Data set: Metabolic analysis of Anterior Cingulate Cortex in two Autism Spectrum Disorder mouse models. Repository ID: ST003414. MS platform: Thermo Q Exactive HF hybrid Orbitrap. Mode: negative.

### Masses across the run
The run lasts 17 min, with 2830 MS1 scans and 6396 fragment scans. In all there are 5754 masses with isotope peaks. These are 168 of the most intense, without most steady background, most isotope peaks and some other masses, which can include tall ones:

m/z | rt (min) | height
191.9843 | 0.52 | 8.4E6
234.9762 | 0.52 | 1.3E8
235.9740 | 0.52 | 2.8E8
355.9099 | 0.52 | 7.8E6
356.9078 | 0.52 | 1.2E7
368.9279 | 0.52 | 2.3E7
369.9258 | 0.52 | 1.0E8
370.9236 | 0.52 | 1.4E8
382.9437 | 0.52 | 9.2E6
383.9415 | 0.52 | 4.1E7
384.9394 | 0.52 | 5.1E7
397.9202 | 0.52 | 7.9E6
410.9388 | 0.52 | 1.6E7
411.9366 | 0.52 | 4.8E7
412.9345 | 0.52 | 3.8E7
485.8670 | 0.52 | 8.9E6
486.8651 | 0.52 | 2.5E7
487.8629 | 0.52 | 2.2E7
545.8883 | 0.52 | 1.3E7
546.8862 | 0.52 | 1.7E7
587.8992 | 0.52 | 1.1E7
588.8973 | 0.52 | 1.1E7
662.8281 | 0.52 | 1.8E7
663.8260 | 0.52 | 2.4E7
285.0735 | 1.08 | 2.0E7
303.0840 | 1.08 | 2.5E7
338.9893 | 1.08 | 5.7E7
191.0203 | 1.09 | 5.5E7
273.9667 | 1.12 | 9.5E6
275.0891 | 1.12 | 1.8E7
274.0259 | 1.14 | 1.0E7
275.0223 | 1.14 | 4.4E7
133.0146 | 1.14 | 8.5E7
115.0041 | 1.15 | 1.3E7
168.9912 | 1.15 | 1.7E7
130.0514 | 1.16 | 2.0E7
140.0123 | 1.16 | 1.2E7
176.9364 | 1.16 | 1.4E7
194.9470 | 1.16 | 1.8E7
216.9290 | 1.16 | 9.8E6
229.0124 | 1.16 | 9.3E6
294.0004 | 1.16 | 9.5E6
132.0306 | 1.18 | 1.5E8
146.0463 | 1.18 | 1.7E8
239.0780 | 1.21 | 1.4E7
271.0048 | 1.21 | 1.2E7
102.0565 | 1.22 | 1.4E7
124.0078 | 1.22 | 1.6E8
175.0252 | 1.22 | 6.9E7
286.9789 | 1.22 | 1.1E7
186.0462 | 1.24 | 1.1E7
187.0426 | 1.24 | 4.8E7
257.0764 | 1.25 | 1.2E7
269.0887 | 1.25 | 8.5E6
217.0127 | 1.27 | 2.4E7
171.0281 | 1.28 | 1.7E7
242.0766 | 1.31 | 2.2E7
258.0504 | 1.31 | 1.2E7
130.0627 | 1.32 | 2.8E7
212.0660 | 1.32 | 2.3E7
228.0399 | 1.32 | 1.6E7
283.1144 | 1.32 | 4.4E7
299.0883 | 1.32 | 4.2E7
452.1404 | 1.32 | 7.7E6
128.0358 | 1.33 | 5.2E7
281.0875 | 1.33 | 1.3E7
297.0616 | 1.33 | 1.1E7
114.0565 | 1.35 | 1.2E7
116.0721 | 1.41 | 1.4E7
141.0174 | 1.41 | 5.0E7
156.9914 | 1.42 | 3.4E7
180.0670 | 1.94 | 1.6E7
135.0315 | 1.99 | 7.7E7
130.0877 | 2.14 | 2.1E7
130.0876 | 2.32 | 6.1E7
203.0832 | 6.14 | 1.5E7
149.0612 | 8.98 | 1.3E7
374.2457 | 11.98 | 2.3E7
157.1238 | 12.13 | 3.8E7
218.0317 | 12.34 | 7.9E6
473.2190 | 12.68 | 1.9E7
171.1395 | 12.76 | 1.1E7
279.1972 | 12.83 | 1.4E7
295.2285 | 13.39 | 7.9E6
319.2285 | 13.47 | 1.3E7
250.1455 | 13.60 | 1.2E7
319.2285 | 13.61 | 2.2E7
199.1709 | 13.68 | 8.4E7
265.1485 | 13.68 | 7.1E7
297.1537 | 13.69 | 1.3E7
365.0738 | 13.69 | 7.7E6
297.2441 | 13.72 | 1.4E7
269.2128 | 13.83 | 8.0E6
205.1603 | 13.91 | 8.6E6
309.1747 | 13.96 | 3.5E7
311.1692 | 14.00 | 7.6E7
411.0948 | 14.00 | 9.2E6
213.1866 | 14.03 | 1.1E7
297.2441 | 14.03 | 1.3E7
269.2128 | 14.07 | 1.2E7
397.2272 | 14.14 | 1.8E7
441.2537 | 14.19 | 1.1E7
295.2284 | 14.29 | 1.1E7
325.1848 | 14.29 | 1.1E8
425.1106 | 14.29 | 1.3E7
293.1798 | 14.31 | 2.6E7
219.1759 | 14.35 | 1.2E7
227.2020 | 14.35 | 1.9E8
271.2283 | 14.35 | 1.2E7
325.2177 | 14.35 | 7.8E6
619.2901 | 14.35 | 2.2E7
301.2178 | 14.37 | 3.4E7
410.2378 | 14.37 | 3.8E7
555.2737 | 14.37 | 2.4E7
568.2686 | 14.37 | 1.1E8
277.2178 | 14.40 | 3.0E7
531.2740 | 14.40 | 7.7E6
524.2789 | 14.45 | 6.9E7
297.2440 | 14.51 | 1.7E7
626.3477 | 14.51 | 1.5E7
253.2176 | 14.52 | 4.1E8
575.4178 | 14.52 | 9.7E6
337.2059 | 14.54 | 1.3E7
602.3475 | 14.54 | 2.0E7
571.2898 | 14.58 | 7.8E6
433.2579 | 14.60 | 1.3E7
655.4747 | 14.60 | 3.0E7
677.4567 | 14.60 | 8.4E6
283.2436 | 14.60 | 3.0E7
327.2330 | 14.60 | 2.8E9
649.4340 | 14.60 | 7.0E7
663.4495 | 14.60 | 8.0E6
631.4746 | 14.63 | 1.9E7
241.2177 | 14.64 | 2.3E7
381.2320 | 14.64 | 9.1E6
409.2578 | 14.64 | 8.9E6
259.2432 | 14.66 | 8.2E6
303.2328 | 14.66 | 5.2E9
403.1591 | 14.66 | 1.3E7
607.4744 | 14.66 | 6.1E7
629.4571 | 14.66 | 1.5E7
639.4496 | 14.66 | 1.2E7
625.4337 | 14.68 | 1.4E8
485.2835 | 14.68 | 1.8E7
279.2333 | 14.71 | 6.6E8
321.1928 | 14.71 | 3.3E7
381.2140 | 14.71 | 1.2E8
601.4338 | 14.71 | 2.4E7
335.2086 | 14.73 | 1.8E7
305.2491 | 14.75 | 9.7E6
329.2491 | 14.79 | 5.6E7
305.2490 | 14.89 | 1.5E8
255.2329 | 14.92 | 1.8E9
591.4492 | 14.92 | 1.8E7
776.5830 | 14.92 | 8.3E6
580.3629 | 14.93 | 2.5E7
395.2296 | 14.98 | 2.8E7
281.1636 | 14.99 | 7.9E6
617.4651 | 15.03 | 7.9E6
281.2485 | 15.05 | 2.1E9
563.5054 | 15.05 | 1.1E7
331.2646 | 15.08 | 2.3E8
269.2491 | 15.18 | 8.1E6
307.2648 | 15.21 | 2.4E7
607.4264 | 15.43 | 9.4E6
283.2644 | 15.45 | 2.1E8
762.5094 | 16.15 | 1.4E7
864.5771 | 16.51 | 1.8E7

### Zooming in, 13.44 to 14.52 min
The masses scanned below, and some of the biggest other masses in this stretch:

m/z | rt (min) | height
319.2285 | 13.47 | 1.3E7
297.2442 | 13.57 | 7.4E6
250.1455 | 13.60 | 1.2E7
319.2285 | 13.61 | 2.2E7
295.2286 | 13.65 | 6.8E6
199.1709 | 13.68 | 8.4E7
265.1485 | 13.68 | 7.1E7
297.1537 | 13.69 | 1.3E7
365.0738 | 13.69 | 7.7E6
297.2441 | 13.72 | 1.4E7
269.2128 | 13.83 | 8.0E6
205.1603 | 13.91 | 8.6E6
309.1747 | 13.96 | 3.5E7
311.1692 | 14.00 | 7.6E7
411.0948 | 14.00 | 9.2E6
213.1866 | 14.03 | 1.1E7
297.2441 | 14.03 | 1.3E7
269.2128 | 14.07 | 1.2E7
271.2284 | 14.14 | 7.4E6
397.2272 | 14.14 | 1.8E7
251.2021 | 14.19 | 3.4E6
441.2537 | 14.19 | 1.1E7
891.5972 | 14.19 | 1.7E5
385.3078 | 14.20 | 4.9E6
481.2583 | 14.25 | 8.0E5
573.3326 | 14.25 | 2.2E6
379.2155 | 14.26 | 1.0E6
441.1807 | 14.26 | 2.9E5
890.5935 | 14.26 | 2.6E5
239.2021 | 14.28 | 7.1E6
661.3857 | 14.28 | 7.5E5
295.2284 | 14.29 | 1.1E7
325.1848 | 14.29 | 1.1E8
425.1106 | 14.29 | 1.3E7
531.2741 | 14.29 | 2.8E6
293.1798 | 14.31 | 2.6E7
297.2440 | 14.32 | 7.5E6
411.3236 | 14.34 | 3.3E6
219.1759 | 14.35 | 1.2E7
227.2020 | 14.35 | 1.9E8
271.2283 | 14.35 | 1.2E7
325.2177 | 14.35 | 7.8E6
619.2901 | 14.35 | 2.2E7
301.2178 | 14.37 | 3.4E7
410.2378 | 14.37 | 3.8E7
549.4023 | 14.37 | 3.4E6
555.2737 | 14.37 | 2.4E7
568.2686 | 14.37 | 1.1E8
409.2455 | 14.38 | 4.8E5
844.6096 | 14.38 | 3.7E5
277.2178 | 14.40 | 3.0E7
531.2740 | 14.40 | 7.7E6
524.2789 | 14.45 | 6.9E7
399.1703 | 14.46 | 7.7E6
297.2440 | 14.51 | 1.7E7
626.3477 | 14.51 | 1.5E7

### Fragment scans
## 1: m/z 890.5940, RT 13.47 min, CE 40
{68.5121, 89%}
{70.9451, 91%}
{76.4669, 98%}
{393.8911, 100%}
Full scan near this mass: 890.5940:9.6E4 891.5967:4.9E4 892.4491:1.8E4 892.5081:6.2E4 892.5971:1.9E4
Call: Composition C50H85NO10P-; not identified further. A better scan would help confirm this. Some main peaks are unassigned, so the spectrum may be mixed.

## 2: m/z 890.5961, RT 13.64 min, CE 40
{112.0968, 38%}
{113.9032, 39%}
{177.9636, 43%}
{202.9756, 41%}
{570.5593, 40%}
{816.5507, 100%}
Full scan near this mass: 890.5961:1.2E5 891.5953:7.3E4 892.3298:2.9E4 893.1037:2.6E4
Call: Composition C50H85NO10P-; not identified further. A better scan would help confirm this.

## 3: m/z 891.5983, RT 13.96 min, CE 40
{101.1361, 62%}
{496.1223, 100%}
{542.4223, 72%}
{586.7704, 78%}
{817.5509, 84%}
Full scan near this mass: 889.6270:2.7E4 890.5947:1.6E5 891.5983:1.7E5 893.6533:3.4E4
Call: Tentative composition C50H85NO10P-. What was isolated is the M+1 isotope of that ion.

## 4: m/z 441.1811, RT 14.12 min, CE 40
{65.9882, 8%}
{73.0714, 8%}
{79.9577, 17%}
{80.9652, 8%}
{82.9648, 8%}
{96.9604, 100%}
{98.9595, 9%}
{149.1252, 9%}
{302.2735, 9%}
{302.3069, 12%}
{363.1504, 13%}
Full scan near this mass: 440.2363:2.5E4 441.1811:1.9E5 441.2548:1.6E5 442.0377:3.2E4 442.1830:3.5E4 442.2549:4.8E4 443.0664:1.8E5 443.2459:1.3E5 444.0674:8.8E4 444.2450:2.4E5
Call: Formula candidates: C18H33O10S-, score 0.09.

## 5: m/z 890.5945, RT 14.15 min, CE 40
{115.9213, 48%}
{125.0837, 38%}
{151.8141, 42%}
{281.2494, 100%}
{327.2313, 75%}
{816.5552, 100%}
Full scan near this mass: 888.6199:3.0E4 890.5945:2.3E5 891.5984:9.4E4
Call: Likely formula C48H82NO8P ([M+CH3COO]-, ion C50H85NO10P-). Confidence 0.96. Class: Glycerophospholipids.
Assigned peaks: m/z 816.5552 C47H79NO8P- (loss of C3H6O2) | m/z 327.2313 C15H36O5P- | m/z 281.2494 C18H33O2-

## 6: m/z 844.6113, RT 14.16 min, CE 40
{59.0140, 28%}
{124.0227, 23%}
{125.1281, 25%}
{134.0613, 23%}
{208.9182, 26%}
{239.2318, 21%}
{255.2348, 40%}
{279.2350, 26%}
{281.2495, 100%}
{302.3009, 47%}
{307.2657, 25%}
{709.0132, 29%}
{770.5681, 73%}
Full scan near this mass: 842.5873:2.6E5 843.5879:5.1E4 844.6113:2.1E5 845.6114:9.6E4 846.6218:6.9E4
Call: [M+CH3COO]- of PC 18:1_18:1, C44H84NO8P (rule-based lipid annotation).
Assigned peaks: m/z 307.2657 C20H35O2- | m/z 281.2495 C18H33O2- | m/z 134.0613 C8H8NO- | m/z 59.0140 C2H3O2-

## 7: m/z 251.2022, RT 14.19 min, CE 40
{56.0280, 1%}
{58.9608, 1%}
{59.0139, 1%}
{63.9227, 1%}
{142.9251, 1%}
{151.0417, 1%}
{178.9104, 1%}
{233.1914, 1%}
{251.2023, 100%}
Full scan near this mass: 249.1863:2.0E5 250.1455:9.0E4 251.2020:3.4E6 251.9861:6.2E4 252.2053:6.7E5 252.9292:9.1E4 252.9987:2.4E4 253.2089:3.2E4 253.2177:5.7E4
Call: Tentative composition C16H27O2-.

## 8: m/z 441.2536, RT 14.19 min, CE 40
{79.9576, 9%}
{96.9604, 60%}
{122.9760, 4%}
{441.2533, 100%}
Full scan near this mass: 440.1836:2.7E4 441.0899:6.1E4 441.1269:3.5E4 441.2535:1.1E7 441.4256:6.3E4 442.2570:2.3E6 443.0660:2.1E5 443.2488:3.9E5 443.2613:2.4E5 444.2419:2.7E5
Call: Tentatively CCCCCCCCCCCCOCCOCCOCCOCCOS(=O)(=O)O or a related isomer (C20H42O8S, [M-H]-). Confidence 0.59. Class: Organic sulfuric acids and derivatives.
Assigned peaks: m/z 441.2533 C20H41O8S- precursor | m/z 122.9760 C2H3O4S- | m/z 96.9604 HO4S-

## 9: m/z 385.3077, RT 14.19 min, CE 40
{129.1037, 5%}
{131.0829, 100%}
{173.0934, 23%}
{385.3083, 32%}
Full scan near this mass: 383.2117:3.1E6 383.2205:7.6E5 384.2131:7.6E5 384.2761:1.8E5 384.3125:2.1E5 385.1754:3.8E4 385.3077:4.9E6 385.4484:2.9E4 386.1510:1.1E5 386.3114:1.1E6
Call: [M-H]- of C21H42N2O4; probably 3-hydroxyhexadecanoyl ornithine, CCCCCCCCCCCCCC(O)CC(=O)NC(CCCN)C(=O)O or a near isomer. Confidence 0.83. Class: Carboxylic acids and derivatives.
Ranked candidates for C21H42N2O4 [M-H]-: 3-hydroxyhexadecanoyl ornithine, CCCCCCCCCCCCCC(O)CC(=O)NC(CCCN)C(=O)O, p=50% | none of these, p=50%
Assigned peaks: m/z 385.3083 C21H41N2O4- precursor | m/z 173.0934 C7H13N2O3- | m/z 131.0829 C5H11N2O2- | m/z 129.1037 C6H13N2O-

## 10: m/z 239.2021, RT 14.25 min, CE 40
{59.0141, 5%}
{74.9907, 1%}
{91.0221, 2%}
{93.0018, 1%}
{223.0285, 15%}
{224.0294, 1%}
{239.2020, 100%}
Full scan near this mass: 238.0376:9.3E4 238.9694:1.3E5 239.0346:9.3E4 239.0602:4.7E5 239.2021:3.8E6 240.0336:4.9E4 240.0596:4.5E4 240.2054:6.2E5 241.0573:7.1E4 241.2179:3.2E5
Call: Likely formula C15H28O2 ([M-H]-, ion C15H27O2-).

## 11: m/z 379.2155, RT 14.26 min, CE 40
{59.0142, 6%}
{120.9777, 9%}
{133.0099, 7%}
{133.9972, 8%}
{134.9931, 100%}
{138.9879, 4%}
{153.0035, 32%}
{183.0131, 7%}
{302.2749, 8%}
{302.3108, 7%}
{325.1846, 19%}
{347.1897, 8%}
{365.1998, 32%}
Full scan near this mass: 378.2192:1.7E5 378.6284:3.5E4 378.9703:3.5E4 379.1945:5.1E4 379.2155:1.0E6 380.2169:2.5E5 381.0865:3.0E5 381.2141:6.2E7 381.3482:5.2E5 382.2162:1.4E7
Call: Losses from the precursor: 3 H2O to 325.1846.

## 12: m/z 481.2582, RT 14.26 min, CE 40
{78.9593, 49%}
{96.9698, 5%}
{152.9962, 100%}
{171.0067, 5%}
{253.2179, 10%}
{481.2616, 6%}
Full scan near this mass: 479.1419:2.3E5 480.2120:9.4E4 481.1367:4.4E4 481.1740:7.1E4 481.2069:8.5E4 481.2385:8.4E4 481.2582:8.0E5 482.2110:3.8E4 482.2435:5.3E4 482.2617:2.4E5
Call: Likely the lipid LPG 16:1 (C22H43O9P, [M-H]-). Confidence 0.89.
Assigned peaks: m/z 481.2616 C22H42O9P- precursor | m/z 253.2179 C16H29O2- | m/z 171.0067 C3H8O6P- | m/z 152.9962 C3H6O5P- | m/z 96.9698 H2O4P- | m/z 78.9593 O3P-

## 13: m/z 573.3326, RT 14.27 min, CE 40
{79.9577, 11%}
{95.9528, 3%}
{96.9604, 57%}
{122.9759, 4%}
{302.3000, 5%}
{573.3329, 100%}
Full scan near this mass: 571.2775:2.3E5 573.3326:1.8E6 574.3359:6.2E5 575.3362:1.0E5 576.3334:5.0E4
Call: Likely formula C26H54O11S ([M-H]-, ion C26H53O11S-). Confidence 0.83.
Ranked candidates for C26H54O11S [M-H]-: CCCCCCCCCCCCOCCOCCOCCOCCOCCOCCOCCOS(=O)(=O)O, p=46% | none of these, p=54%
Assigned peaks: m/z 573.3329 C26H53O11S- precursor | m/z 122.9759 C2H3O4S- | m/z 96.9604 HO4S-

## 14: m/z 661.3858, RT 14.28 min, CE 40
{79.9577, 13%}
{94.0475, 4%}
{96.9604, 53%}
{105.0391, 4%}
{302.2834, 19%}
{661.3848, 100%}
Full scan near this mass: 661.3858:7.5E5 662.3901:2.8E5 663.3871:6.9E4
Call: Likely formula C30H62O13S ([M-H]-, ion C30H61O13S-). A better scan would help confirm this. Confidence 0.80.
Ranked candidates for C30H62O13S [M-H]-: CCCCCCCCCCCCOCCOCCOCCOCCOCCOCCOCCOCCOCCOS(=O)(=O)O, p=34% | none of these, p=66%
Assigned peaks: m/z 661.3848 C30H61O13S- precursor | m/z 105.0391 C4H9OS- | m/z 96.9604 HO4S-

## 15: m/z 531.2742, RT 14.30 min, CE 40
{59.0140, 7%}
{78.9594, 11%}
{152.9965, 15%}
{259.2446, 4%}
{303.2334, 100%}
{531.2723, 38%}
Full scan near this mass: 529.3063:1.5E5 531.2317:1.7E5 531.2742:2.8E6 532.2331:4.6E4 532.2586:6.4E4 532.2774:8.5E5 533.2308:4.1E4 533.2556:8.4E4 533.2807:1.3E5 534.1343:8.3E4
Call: Tentatively the lipid LPG 20:4 (C26H45O9P, [M-H]-). Confidence 0.56.
Assigned peaks: m/z 531.2723 C26H44O9P- precursor | m/z 303.2334 C20H31O2- | m/z 259.2446 C19H31- | m/z 152.9965 C3H6O5P- | m/z 78.9594 O3P- | m/z 59.0140 C2H3O2-

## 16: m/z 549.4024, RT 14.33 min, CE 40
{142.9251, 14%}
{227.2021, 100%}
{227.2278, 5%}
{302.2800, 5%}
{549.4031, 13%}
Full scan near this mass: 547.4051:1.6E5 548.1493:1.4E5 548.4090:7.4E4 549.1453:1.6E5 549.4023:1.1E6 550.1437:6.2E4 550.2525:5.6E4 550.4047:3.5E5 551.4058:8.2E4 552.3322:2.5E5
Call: Formula candidates: C29H57O9-, score 0.36.

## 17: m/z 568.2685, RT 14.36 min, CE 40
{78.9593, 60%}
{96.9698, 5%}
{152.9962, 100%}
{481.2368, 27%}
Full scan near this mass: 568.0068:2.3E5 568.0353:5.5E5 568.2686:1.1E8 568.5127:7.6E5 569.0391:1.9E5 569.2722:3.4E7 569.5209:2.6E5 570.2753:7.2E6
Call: Likely the lipid LPS 22:6 (C28H44NO9P, [M-H]-). Confidence 0.87.
Assigned peaks: m/z 481.2368 C25H38O7P- (loss of C3H5NO2) | m/z 152.9962 C3H6O5P- | m/z 96.9698 H2O4P- | m/z 78.9593 O3P-

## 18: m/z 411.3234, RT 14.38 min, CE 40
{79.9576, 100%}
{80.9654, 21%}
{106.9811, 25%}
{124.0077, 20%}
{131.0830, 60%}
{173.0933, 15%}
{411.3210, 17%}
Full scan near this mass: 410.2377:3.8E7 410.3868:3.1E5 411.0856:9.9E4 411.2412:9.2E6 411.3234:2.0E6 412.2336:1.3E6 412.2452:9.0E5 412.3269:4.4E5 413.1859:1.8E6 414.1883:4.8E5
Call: Composition C23H43N2O4-; not identified further. A better scan would help confirm this. The spectrum may be mixed.

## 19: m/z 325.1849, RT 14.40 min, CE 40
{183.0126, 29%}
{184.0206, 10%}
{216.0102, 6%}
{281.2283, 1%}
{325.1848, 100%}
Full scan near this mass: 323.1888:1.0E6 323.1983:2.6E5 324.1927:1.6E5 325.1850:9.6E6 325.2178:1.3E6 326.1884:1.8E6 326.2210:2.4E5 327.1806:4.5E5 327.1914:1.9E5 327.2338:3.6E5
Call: Likely formula C18H30O3S ([M-H]-, ion C18H29O3S-). Confidence 0.97.
Ranked candidates for C18H30O3S [M-H]-: 4-dodecan-2-ylbenzenesulfonic acid, CCCCCCCCCCC(C)c1ccc(S(=O)(=O)O)cc1, p=24% | 4-dodecan-3-ylbenzenesulfonic acid, CCCCCCCCCC(CC)c1ccc(S(=O)(=O)O)cc1, p=23% | Dodecylbenzenesulfonic acid, CCCCCCCCCCCCc1ccc(S(=O)(=O)O)cc1, p=5% | none of these, p=48%
Assigned peaks: m/z 325.1848 C18H29O3S- precursor | m/z 184.0206 C8H8O3S-• | m/z 183.0126 C8H7O3S- (loss of C10H22)

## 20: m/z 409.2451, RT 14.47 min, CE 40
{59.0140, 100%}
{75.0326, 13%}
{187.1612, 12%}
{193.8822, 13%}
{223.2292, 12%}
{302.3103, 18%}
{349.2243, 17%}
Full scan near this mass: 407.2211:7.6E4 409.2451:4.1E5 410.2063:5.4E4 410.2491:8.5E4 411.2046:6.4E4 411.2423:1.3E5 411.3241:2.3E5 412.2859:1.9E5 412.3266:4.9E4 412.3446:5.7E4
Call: Tentative composition C19H37O9-. Confidence 0.72.
Assigned peaks: m/z 349.2243 C17H33O7- (loss of C2H4O2) | m/z 59.0140 C2H3O2-

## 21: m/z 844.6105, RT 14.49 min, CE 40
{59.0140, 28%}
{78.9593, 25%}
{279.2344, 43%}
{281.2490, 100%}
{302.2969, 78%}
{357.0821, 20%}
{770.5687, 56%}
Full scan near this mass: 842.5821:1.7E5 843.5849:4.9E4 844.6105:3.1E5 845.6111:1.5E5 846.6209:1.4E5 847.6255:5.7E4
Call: [M+CH3COO]- of PC 18:1_18:1, C44H84NO8P (rule-based lipid annotation).
Assigned peaks: m/z 281.2490 C18H33O2- | m/z 279.2344 C18H31O2- | m/z 78.9593 O3P- | m/z 59.0140 C2H3O2-

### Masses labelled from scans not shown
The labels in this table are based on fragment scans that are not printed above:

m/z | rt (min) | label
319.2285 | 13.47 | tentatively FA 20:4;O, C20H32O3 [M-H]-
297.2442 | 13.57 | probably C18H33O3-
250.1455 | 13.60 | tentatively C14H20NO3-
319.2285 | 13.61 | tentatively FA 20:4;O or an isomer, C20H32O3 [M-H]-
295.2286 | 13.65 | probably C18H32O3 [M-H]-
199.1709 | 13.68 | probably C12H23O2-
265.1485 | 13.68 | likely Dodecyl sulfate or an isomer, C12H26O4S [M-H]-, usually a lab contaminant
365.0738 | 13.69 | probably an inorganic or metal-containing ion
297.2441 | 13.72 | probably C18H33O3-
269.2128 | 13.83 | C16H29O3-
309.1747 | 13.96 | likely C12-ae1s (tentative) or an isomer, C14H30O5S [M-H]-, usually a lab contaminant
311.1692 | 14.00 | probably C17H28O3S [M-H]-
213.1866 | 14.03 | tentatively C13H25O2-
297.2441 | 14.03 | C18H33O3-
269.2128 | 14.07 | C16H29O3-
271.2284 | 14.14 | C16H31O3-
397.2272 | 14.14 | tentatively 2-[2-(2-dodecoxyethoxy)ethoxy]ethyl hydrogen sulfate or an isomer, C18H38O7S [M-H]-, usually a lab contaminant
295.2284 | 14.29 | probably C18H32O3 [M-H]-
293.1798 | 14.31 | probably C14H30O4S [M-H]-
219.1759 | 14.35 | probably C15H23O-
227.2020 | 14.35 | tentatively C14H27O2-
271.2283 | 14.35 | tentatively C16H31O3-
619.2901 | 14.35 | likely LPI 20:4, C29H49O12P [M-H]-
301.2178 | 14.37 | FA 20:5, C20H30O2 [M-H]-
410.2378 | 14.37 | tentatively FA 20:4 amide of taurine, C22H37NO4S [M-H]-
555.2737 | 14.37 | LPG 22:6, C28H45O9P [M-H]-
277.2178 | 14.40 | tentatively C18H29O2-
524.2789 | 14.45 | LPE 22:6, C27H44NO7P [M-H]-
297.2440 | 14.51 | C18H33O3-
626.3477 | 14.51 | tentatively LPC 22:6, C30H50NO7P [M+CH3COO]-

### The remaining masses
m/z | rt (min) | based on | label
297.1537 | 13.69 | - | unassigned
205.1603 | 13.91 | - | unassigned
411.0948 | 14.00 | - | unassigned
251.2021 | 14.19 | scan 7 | tentatively C16H27O2-
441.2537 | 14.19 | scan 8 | tentatively CCCCCCCCCCCCOCCOCCOCCOCCOS(=O)(=O)O or an isomer, C20H42O8S [M-H]-, usually a lab contaminant
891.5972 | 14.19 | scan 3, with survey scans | probably an isotope peak of 890.5935
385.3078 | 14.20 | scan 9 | likely 3-hydroxyhexadecanoyl ornithine or an isomer, C21H42N2O4 [M-H]-
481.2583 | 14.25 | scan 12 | likely LPG 16:1, C22H43O9P [M-H]-
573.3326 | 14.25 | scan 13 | probably C26H54O11S [M-H]-
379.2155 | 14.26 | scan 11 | unassigned
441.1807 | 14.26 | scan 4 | unassigned
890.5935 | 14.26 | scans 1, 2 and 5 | probably C48H82NO8P [M+CH3COO]-
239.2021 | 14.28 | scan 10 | probably C15H28O2 [M-H]-
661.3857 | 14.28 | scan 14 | probably C30H62O13S [M-H]-
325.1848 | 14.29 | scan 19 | probably C18H30O3S [M-H]-
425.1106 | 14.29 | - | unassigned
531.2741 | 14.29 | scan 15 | tentatively LPG 20:4, C26H45O9P [M-H]-
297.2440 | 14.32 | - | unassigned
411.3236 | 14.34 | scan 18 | probably C23H43N2O4- (the spectrum may be mixed)
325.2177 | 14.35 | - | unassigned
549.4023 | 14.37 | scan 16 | unassigned
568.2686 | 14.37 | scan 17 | likely LPS 22:6, C28H44NO9P [M-H]-
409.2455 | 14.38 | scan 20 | tentatively C19H37O9-
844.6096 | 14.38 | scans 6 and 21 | PC 18:1_18:1, C44H84NO8P [M+CH3COO]-
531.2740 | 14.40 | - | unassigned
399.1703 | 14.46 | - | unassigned